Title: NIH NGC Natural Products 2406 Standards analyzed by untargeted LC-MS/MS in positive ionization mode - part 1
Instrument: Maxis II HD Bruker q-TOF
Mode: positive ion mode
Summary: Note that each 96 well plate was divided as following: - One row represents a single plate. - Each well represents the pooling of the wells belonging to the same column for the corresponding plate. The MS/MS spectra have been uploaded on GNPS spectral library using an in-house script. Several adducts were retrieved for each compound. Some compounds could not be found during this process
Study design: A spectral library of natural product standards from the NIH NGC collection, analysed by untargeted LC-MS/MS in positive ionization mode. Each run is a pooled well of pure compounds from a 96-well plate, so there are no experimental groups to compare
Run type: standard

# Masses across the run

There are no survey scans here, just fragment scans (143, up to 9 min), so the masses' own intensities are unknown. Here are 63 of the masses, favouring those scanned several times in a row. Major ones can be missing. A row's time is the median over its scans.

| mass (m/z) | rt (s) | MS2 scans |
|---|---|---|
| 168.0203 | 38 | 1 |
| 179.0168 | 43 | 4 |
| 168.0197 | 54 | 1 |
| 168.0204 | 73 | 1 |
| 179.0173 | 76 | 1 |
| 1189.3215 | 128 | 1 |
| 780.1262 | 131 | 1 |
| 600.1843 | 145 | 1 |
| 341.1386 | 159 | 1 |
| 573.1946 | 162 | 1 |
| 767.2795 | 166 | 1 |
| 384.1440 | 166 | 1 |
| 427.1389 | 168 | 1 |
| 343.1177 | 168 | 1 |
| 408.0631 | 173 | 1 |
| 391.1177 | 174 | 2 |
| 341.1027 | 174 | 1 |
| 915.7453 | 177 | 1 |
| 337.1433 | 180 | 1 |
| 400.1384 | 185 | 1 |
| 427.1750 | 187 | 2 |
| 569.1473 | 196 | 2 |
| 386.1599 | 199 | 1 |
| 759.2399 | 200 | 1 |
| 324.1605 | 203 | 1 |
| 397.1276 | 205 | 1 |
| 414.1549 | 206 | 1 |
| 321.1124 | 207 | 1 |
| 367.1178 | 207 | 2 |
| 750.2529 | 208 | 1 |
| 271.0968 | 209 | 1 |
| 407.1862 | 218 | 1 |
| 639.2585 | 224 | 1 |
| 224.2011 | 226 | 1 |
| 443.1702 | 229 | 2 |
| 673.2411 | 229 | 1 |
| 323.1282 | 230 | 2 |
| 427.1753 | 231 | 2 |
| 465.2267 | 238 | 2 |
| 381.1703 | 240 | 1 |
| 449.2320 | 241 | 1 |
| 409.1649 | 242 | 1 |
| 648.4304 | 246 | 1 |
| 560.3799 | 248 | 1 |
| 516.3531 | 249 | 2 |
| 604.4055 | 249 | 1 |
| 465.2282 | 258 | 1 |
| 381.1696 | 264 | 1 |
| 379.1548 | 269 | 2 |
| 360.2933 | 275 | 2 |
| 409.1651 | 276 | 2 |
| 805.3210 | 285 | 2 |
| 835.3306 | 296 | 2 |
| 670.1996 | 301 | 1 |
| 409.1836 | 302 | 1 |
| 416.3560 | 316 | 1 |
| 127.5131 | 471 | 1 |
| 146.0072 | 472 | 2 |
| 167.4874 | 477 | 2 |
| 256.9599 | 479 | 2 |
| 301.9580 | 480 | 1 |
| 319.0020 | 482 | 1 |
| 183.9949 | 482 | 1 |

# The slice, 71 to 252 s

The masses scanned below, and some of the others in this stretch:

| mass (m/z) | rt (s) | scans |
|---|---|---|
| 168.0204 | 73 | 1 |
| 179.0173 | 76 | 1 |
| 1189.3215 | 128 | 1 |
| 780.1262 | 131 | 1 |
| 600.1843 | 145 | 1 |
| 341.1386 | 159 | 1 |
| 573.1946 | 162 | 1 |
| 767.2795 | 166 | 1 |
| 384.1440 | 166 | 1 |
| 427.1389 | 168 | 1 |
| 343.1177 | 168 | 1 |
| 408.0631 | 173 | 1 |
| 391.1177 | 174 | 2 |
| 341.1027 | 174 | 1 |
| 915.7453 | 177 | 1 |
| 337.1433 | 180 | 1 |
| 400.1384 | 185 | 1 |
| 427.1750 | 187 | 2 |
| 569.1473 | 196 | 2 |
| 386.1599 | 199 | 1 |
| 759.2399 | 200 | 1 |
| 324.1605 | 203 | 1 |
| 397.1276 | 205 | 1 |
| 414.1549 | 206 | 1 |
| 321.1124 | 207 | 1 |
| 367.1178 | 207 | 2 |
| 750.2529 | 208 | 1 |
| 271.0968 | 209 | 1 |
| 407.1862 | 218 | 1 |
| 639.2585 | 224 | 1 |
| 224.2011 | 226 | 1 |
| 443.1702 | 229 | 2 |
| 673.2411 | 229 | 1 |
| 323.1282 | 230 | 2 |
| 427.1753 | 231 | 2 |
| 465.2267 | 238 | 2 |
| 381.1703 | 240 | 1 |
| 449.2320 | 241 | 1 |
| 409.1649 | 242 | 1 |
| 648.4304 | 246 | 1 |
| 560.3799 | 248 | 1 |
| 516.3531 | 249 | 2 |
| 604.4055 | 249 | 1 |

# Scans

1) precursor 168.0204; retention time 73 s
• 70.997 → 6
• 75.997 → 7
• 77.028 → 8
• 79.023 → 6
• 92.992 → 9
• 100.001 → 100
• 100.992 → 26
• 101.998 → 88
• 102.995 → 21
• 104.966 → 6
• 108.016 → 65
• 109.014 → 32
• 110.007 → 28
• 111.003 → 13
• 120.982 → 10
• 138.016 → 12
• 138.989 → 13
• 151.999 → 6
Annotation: Likely magnesium adduct ion: MgC5H8N2OS+. Estimated probability 0.67.

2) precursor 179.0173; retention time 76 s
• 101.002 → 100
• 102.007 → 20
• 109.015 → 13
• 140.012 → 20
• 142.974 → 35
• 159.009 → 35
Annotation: Tentative composition C4H12NaO2S2+. A better scan would help confirm this. Estimated probability 0.68.

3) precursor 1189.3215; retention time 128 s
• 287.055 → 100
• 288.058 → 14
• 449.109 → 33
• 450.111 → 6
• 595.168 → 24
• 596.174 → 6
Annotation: The ion is C54H61O30+. Estimated probability 0.91.

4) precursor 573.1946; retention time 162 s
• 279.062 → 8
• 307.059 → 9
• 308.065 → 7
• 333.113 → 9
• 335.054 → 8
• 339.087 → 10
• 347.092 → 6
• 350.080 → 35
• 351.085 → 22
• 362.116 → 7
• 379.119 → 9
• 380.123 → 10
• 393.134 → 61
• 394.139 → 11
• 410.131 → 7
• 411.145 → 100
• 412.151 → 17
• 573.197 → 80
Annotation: Fragments: 411.145 C23H23O7+, 393.134 C23H21O6+, 351.085 C20H15O6+, 339.087 C19H15O6+. The ion is C29H33O12+. Estimated probability 0.97.
Ranked candidates for C29H32O12 [M+H]+:
  COc1cc2c(cc1OC)-c1c(oc3c4c(ccc3c1=O)OC(C(C)(C)OC1OC(CO)C(O)C(O)C1O)C4)CO2, p=0.16
  COc1cc2c(cc1OC)-c1c(oc3c4c(ccc3c1=O)OC(C(C)(C)OC1OC(CO)C(O)C(O)C1O)C4)OC2, p=0.04
  not listed, p=0.80

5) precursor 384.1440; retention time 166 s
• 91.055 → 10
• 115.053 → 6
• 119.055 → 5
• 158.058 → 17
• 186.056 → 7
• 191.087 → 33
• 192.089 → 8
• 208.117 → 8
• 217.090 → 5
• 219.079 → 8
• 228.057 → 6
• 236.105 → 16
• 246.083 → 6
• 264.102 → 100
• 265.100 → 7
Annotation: The ion is C21H22NO6+. Another ion of the same compound would help confirm this. Estimated probability 0.91.

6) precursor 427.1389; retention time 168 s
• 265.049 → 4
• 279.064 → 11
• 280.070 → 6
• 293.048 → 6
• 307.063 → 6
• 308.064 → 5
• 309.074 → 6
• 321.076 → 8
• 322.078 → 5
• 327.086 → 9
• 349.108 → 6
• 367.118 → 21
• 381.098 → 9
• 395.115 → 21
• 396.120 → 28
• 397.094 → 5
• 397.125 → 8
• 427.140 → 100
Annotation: Precursor loses CH4O to 395.115, C2H6O to 381.098, C2H4O2 to 367.118. Assigned product ions: 395.115 C22H19O7+, 381.098 C21H17O7+, 367.118 C21H19O6+, 327.086 C18H15O6+, 321.076 C19H13O5+, 279.064 C17H11O4+. C23H23O8+; most likely C23H22O8 as [M+H]+. No structure assigned. Estimated probability 0.82.
Ranked candidates for C23H22O8 [M+H]+:
  COc1cc2c(cc1OC)-c1c(oc3c4c(ccc3c1=O)OC(C(C)(O)CO)C4)CO2 (in silico), p=0.12
  not listed, p=0.88

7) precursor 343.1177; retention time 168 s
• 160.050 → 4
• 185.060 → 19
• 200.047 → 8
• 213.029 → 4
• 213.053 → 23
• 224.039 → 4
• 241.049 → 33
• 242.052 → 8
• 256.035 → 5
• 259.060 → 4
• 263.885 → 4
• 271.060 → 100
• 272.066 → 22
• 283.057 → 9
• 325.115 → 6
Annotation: The ion is C19H19O6+. Estimated probability 0.97.

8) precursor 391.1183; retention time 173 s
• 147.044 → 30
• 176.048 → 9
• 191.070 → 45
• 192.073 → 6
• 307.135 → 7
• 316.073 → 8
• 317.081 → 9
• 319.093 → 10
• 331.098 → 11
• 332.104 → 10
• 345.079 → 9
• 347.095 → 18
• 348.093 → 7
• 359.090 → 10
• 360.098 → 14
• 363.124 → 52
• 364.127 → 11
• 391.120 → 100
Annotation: Precursor loses CO to 363.124, CH4O to 359.090, C2H6O to 345.079, C2H4O2 to 331.098. Fragments: 363.124 C22H19O5+, 347.095 C21H15O5+, 331.098 C21H15O4+, 319.093 C20H15O4+, 191.070 C11H11O3+, 147.044 C9H7O2+. Tentative composition C23H19O6+. Estimated probability 0.53.

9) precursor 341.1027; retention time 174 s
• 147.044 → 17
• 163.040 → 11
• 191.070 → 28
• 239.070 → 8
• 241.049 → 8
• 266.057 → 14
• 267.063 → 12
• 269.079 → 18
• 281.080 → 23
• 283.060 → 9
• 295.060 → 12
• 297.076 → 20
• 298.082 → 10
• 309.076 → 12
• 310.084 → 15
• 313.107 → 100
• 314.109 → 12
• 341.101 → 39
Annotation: Fragment formulas: 313.107 C18H17O5+, 191.070 C11H11O3+. The ion is C19H17O6+. Estimated probability 1.00.

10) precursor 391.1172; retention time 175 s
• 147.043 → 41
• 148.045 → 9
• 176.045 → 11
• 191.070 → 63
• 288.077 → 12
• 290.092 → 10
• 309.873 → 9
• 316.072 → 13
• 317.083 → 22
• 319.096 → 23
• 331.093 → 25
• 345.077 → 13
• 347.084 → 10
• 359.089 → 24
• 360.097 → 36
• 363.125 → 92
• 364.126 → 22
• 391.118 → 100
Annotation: Precursor loses CO to 363.125, CH4O to 359.089, C2H6O to 345.077, C2H4O2 to 331.093. C23H19O6+; most likely C23H18O6 as [M+H]+. No structure assigned. A better scan would help confirm this. Estimated probability 0.72.
Ranked candidates:
  COc1cc2c(cc1OC)-c1c(oc3c4c(ccc3c1=O)OC(C)(C)C=C4)C2=O as [M+H]+, p=0.46
  C=C(C)C1Cc2c(ccc3c2OC2C(O)Oc4cc(OC)c(OC)cc4C2(O)C3=O)O1 as [M+H-2H2O]+, p=0.07
  not listed, p=0.47

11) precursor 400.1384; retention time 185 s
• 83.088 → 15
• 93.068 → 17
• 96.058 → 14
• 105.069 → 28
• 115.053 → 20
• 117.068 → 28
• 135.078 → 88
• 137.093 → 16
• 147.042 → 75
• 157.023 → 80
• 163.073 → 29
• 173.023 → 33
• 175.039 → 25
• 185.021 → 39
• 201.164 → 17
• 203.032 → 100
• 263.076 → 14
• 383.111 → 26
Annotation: Precursor loses NH3 to 383.111. Peaks explained: 383.111 C21H19O7+, 203.032 C11H7O4+, 175.039 C10H7O3+, 117.068 C9H9+, 115.053 C9H7+, 105.069 C8H9+. The ion is C21H22NO7+.

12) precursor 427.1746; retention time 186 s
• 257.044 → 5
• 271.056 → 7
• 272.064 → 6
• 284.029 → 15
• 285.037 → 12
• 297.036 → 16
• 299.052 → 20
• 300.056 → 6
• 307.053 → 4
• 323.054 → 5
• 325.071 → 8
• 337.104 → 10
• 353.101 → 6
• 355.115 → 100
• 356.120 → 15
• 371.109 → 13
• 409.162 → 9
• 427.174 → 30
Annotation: Fragments: 355.115 C20H19O6+, 299.052 C16H11O6+, 297.036 C16H9O6+. The ion is C24H27O7+. Estimated probability 0.91. Likely class: Benzopyrans.

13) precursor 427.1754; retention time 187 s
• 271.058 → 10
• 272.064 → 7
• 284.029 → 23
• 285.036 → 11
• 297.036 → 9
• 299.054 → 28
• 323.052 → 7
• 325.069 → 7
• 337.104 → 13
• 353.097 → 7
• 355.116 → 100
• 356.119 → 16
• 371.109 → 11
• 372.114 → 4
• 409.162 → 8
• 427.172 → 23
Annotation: Peaks explained: 355.116 C20H19O6+, 299.054 C16H11O6+. The ion is C24H27O7+. Estimated probability 0.91. Likely class: Benzopyrans.

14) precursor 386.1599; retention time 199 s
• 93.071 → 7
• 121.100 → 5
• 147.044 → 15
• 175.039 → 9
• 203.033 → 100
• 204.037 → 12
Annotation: Tentative composition C21H24NO6+. Estimated probability 0.76.
Ranked candidates:
  CC(=CCOc1c2occc2cc2ccc(=O)oc12)CC1CC(C)C(=O)O1 as [M+NH4]+, p=0.13
  CC(=CCOc1c2ccoc2cc2oc(=O)ccc12)CCC(N=O)C(C)(C)O as [M+H]+, p=0.09
  CC(=CCOc1c2ccoc2cc2oc(=O)ccc12)CC1CC(C)C(=O)O1 as [M+NH4]+, p=0.05
  not listed, p=0.73

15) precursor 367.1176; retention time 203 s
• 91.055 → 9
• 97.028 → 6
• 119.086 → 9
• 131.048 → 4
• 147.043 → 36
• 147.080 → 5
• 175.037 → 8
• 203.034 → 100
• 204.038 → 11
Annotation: Assigned ions: 203.034 C11H7O4+, 147.043 C9H7O2+, 119.086 C9H11+, 91.055 C7H7+. C21H19O6+; most likely C21H18O6 as [M+H]+. No structure assigned. Estimated probability 0.84. Likely class: Coumarins and derivatives.
Ranked candidates for C21H18O6 [M+H]+:
  CC(=CCOc1c2ccoc2cc2oc(=O)ccc12)CC1C=C(C)C(=O)O1, p=0.42
  CC(=CCOc1c2occc2cc2ccc(=O)oc12)CC1C=C(C)C(=O)O1, p=0.22
  not listed, p=0.36

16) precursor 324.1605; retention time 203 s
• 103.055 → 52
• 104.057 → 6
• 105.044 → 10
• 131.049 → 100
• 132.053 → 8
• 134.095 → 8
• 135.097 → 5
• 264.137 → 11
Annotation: Precursor loses C2H4O2 to 264.137. Assigned ions: 264.137 C18H18NO+, 134.095 C9H12N+, 131.049 C9H7O+, 103.055 C8H7+. C20H22NO3+; most likely C20H21NO3 as [M+H]+. No structure assigned. Estimated probability 0.89.

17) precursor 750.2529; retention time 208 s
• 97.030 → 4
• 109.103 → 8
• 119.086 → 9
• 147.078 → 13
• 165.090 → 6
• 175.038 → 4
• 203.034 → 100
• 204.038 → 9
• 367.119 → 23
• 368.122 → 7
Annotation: Appears at about the same time as scan 15, and the two masses fit one molecule, C21H18O6, as [M+H]+ there and [2M+NH4]+ here. The ion is then C42H40NO12+.

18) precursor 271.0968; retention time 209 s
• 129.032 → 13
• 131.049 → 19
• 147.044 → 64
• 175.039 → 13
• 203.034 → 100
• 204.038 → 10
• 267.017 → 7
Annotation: Fragments: 203.034 C11H7O4+, 175.039 C10H7O3+, 147.044 C9H7O2+, 131.049 C9H7O+. The ion is C16H15O4+. Estimated probability 1.00.

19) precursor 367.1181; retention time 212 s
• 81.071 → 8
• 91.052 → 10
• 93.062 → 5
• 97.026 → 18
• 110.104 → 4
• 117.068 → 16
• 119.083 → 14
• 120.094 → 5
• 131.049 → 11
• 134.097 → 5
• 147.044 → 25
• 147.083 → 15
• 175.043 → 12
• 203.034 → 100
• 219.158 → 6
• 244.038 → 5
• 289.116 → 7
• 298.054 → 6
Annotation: Assigned ions: 203.034 C11H7O4+, 147.044 C9H7O2+, 131.049 C9H7O+, 117.068 C9H9+, 81.071 C6H9+. C21H19O6+; most likely C21H18O6 as [M+H]+. No structure assigned. Estimated probability 0.81.
Ranked candidates for C21H18O6 [M+H]+:
  CC(=CCOc1c2ccoc2cc2oc(=O)ccc12)CC1C=C(C)C(=O)O1, p=0.42
  CC(=CCOc1c2occc2cc2ccc(=O)oc12)CC1C=C(C)C(=O)O1, p=0.22
  not listed, p=0.36

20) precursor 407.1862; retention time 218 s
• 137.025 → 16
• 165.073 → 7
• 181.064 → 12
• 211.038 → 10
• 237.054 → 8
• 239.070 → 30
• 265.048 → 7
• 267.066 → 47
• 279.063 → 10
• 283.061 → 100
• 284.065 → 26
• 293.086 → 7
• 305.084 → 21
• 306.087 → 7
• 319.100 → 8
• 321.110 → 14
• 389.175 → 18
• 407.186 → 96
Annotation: Fragment formulas: 283.061 C16H11O5+, 267.066 C16H11O4+, 239.070 C15H11O3+. The ion is C25H27O5+. Estimated probability 0.96.

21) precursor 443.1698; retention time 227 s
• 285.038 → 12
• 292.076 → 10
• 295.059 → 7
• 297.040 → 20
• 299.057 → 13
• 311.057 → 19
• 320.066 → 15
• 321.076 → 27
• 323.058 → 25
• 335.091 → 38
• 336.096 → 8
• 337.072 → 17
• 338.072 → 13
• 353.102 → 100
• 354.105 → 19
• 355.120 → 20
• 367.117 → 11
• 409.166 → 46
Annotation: Assigned product ions: 355.120 C20H19O6+, 353.102 C20H17O6+, 297.040 C16H9O6+. Tentative composition C24H27O8+. Estimated probability 0.52. Likely class: Benzopyrans.

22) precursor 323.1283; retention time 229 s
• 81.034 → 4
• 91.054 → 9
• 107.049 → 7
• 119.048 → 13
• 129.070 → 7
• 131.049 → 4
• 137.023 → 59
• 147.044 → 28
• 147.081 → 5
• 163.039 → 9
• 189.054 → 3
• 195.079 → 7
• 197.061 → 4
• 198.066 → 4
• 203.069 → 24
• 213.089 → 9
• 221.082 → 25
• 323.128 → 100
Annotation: C20H19O4+; most likely C20H18O4 as [M+H]+. No structure assigned. Estimated probability 0.72.

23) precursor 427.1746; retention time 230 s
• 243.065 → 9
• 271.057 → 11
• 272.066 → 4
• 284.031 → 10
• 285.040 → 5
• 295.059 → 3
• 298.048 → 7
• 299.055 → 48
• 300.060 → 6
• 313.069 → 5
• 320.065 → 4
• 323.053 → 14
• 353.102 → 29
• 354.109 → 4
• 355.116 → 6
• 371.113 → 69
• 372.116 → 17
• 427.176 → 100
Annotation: Precursor loses C4H8 to 371.113. Assigned product ions: 371.113 C20H19O7+, 355.116 C20H19O6+, 353.102 C20H17O6+, 299.055 C16H11O6+, 271.057 C15H11O5+, 243.065 C14H11O4+. C24H27O7+; most likely C24H26O7 as [M+H]+. No structure assigned. Estimated probability 0.76. Likely class: Benzopyrans.

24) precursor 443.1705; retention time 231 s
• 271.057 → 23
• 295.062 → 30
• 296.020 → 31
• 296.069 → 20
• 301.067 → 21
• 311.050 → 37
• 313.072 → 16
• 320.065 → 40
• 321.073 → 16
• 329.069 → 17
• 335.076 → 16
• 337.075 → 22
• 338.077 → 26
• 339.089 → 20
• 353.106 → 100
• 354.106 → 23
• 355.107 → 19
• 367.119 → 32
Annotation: Tentative composition C24H27O8+. Another ion of the same compound would help confirm this. Much of the strong signal is not assigned to this ion.

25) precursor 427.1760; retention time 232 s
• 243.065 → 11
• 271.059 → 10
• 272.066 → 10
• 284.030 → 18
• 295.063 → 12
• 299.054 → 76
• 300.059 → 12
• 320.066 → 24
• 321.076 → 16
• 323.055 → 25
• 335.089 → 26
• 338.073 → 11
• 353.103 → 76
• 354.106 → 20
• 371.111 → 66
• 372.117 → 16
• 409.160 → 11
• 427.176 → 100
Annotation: Precursor loses C4H8 to 371.111. Assigned ions: 371.111 C20H19O7+, 353.103 C20H17O6+, 299.054 C16H11O6+, 295.063 C17H11O5+. C24H27O7+; most likely C24H26O7 as [M+H]+. No structure assigned. Estimated probability 0.76. Likely class: Benzopyrans.

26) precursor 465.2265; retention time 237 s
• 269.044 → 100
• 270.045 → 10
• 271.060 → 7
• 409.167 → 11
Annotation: Precursor loses C4H8 to 409.167. Tentative composition C26H34NaO6+. Another ion of the same compound would help confirm this. Estimated probability 0.66.

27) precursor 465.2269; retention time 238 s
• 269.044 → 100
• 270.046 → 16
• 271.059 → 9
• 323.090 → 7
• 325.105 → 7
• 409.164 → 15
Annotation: Precursor loses C4H8 to 409.164. Tentative composition C26H34NaO6+. Another ion of the same compound would help confirm this. Estimated probability 0.64.

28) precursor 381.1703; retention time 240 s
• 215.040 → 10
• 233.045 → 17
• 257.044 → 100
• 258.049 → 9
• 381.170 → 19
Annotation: Tentative composition C21H26NaO5+. Another ion of the same compound would help confirm this.

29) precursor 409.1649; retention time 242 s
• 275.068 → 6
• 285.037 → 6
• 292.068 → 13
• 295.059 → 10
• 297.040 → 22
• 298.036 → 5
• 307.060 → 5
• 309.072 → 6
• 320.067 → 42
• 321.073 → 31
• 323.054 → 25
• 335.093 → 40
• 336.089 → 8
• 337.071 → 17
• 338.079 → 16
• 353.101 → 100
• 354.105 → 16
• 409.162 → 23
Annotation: Fragment formulas: 353.101 C20H17O6+, 335.093 C20H15O5+. C24H25O6+; most likely C24H24O6 as [M+H]+. No structure assigned. Estimated probability 0.90.
Ranked candidates for C24H24O6 [M+H]+:
  9-Hydroxycalabaxanthone, COc1c(O)cc2oc3cc4c(c(O)c3c(=O)c2c1CC=C(C)C)C=CC(C)(C)O4, p=0.21
  COc1cc(O)c2c(=O)c3c4c(c(O)cc3oc2c1CC=C(C)C)OC(C)(C)C=C4, p=0.07
  Garcimangosone B, COc1cc2oc3cc4c(c(O)c3c(=O)c2c2c1OC(C)(C)CC2)C=CC(C)(C)O4, p=0.04
  not listed, p=0.68

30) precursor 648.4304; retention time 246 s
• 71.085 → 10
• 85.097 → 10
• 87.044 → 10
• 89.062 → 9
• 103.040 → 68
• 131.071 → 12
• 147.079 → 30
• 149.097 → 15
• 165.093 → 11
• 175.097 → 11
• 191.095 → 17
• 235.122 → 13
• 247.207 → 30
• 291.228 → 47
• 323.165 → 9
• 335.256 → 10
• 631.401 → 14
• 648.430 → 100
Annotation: Fragment formulas: 247.207 C17H27O+, 103.040 C4H7O3+. The ion is C33H62NO11+. Estimated probability 0.98.

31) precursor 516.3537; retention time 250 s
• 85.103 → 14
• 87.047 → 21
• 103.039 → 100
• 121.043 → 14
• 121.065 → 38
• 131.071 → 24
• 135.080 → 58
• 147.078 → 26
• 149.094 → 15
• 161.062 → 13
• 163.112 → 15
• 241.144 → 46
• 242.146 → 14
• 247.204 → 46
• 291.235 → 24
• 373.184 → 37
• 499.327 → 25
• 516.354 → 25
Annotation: Precursor loses NH3 to 499.327. Fragment formulas: 247.204 C17H27O+, 135.080 C9H11O+, 103.039 C4H7O3+. Tentatively CCCCCCCCCc1ccc(OCCOCCOCCOCCOCCOCC(=O)O)cc1 (C27H46O8, [M+NH4]+). Estimated probability 0.59.
Ranked candidates for C27H46O8 [M+NH4]+:
  CCCCCCCCCc1ccc(OCCOCCOCCOCCOCCOCC(=O)O)cc1, p=0.59
  CCC(C)CCC(CC)c1ccc(OCCOCCOCCOCCOCCOCC(=O)O)cc1, p=0.04
  not listed, p=0.37

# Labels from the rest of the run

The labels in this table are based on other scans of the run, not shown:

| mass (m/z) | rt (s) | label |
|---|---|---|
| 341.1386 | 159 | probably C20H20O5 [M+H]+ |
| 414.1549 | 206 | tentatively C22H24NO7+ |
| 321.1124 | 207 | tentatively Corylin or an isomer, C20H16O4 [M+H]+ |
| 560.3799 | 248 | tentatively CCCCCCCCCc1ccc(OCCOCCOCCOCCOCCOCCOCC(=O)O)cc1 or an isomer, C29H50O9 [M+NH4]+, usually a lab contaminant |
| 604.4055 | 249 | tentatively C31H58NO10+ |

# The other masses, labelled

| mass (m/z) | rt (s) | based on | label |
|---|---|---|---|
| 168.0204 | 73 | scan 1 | probably a magnesium adduct ion |
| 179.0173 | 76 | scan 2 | tentatively C4H12NaO2S2+ |
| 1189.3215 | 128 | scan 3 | C54H61O30+ |
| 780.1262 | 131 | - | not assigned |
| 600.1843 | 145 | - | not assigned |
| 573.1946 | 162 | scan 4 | C29H33O12+ |
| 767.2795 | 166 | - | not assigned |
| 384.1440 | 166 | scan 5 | probably C21H22NO6+ |
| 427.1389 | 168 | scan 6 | probably C23H22O8 [M+H]+ |
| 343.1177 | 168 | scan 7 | C19H19O6+ |
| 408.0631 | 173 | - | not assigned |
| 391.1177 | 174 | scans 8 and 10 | probably C23H18O6 [M+H]+ |
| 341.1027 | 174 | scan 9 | C19H17O6+ |
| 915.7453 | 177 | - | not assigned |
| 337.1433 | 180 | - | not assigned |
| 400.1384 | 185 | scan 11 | probably C21H22NO7+ |
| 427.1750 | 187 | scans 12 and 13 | C24H27O7+ |
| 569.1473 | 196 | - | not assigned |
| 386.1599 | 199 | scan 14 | tentatively C21H24NO6+ |
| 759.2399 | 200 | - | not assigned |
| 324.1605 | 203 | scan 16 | probably C20H21NO3 [M+H]+ |
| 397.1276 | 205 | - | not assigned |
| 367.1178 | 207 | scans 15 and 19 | probably C21H18O6 [M+H]+ |
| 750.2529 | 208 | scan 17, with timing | probably [2M+NH4]+ of the molecule that gives 367.1178 (C21H18O6) |
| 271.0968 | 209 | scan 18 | C16H15O4+ |
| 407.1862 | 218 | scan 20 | C25H27O5+ |
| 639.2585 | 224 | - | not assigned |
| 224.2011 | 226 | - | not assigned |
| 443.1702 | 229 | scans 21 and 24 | tentatively C24H27O8+ |
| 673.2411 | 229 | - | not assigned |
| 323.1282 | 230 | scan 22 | probably C20H18O4 [M+H]+ |
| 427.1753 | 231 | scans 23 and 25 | probably C24H26O7 [M+H]+ |
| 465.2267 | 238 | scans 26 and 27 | tentatively C26H34NaO6+ |
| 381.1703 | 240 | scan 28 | tentatively C21H26NaO5+ |
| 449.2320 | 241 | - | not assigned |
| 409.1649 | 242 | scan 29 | probably C24H24O6 [M+H]+ |
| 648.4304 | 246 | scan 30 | C33H62NO11+ |
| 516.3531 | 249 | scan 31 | tentatively CCCCCCCCCc1ccc(OCCOCCOCCOCCOCCOCC(=O)O)cc1, C27H46O8 [M+NH4]+, usually a lab contaminant |

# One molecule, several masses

- At 207 s, 2 masses probably come from one molecule, C21H18O6: 367.1178 [M+H]+ and 750.2529 [2M+NH4]+.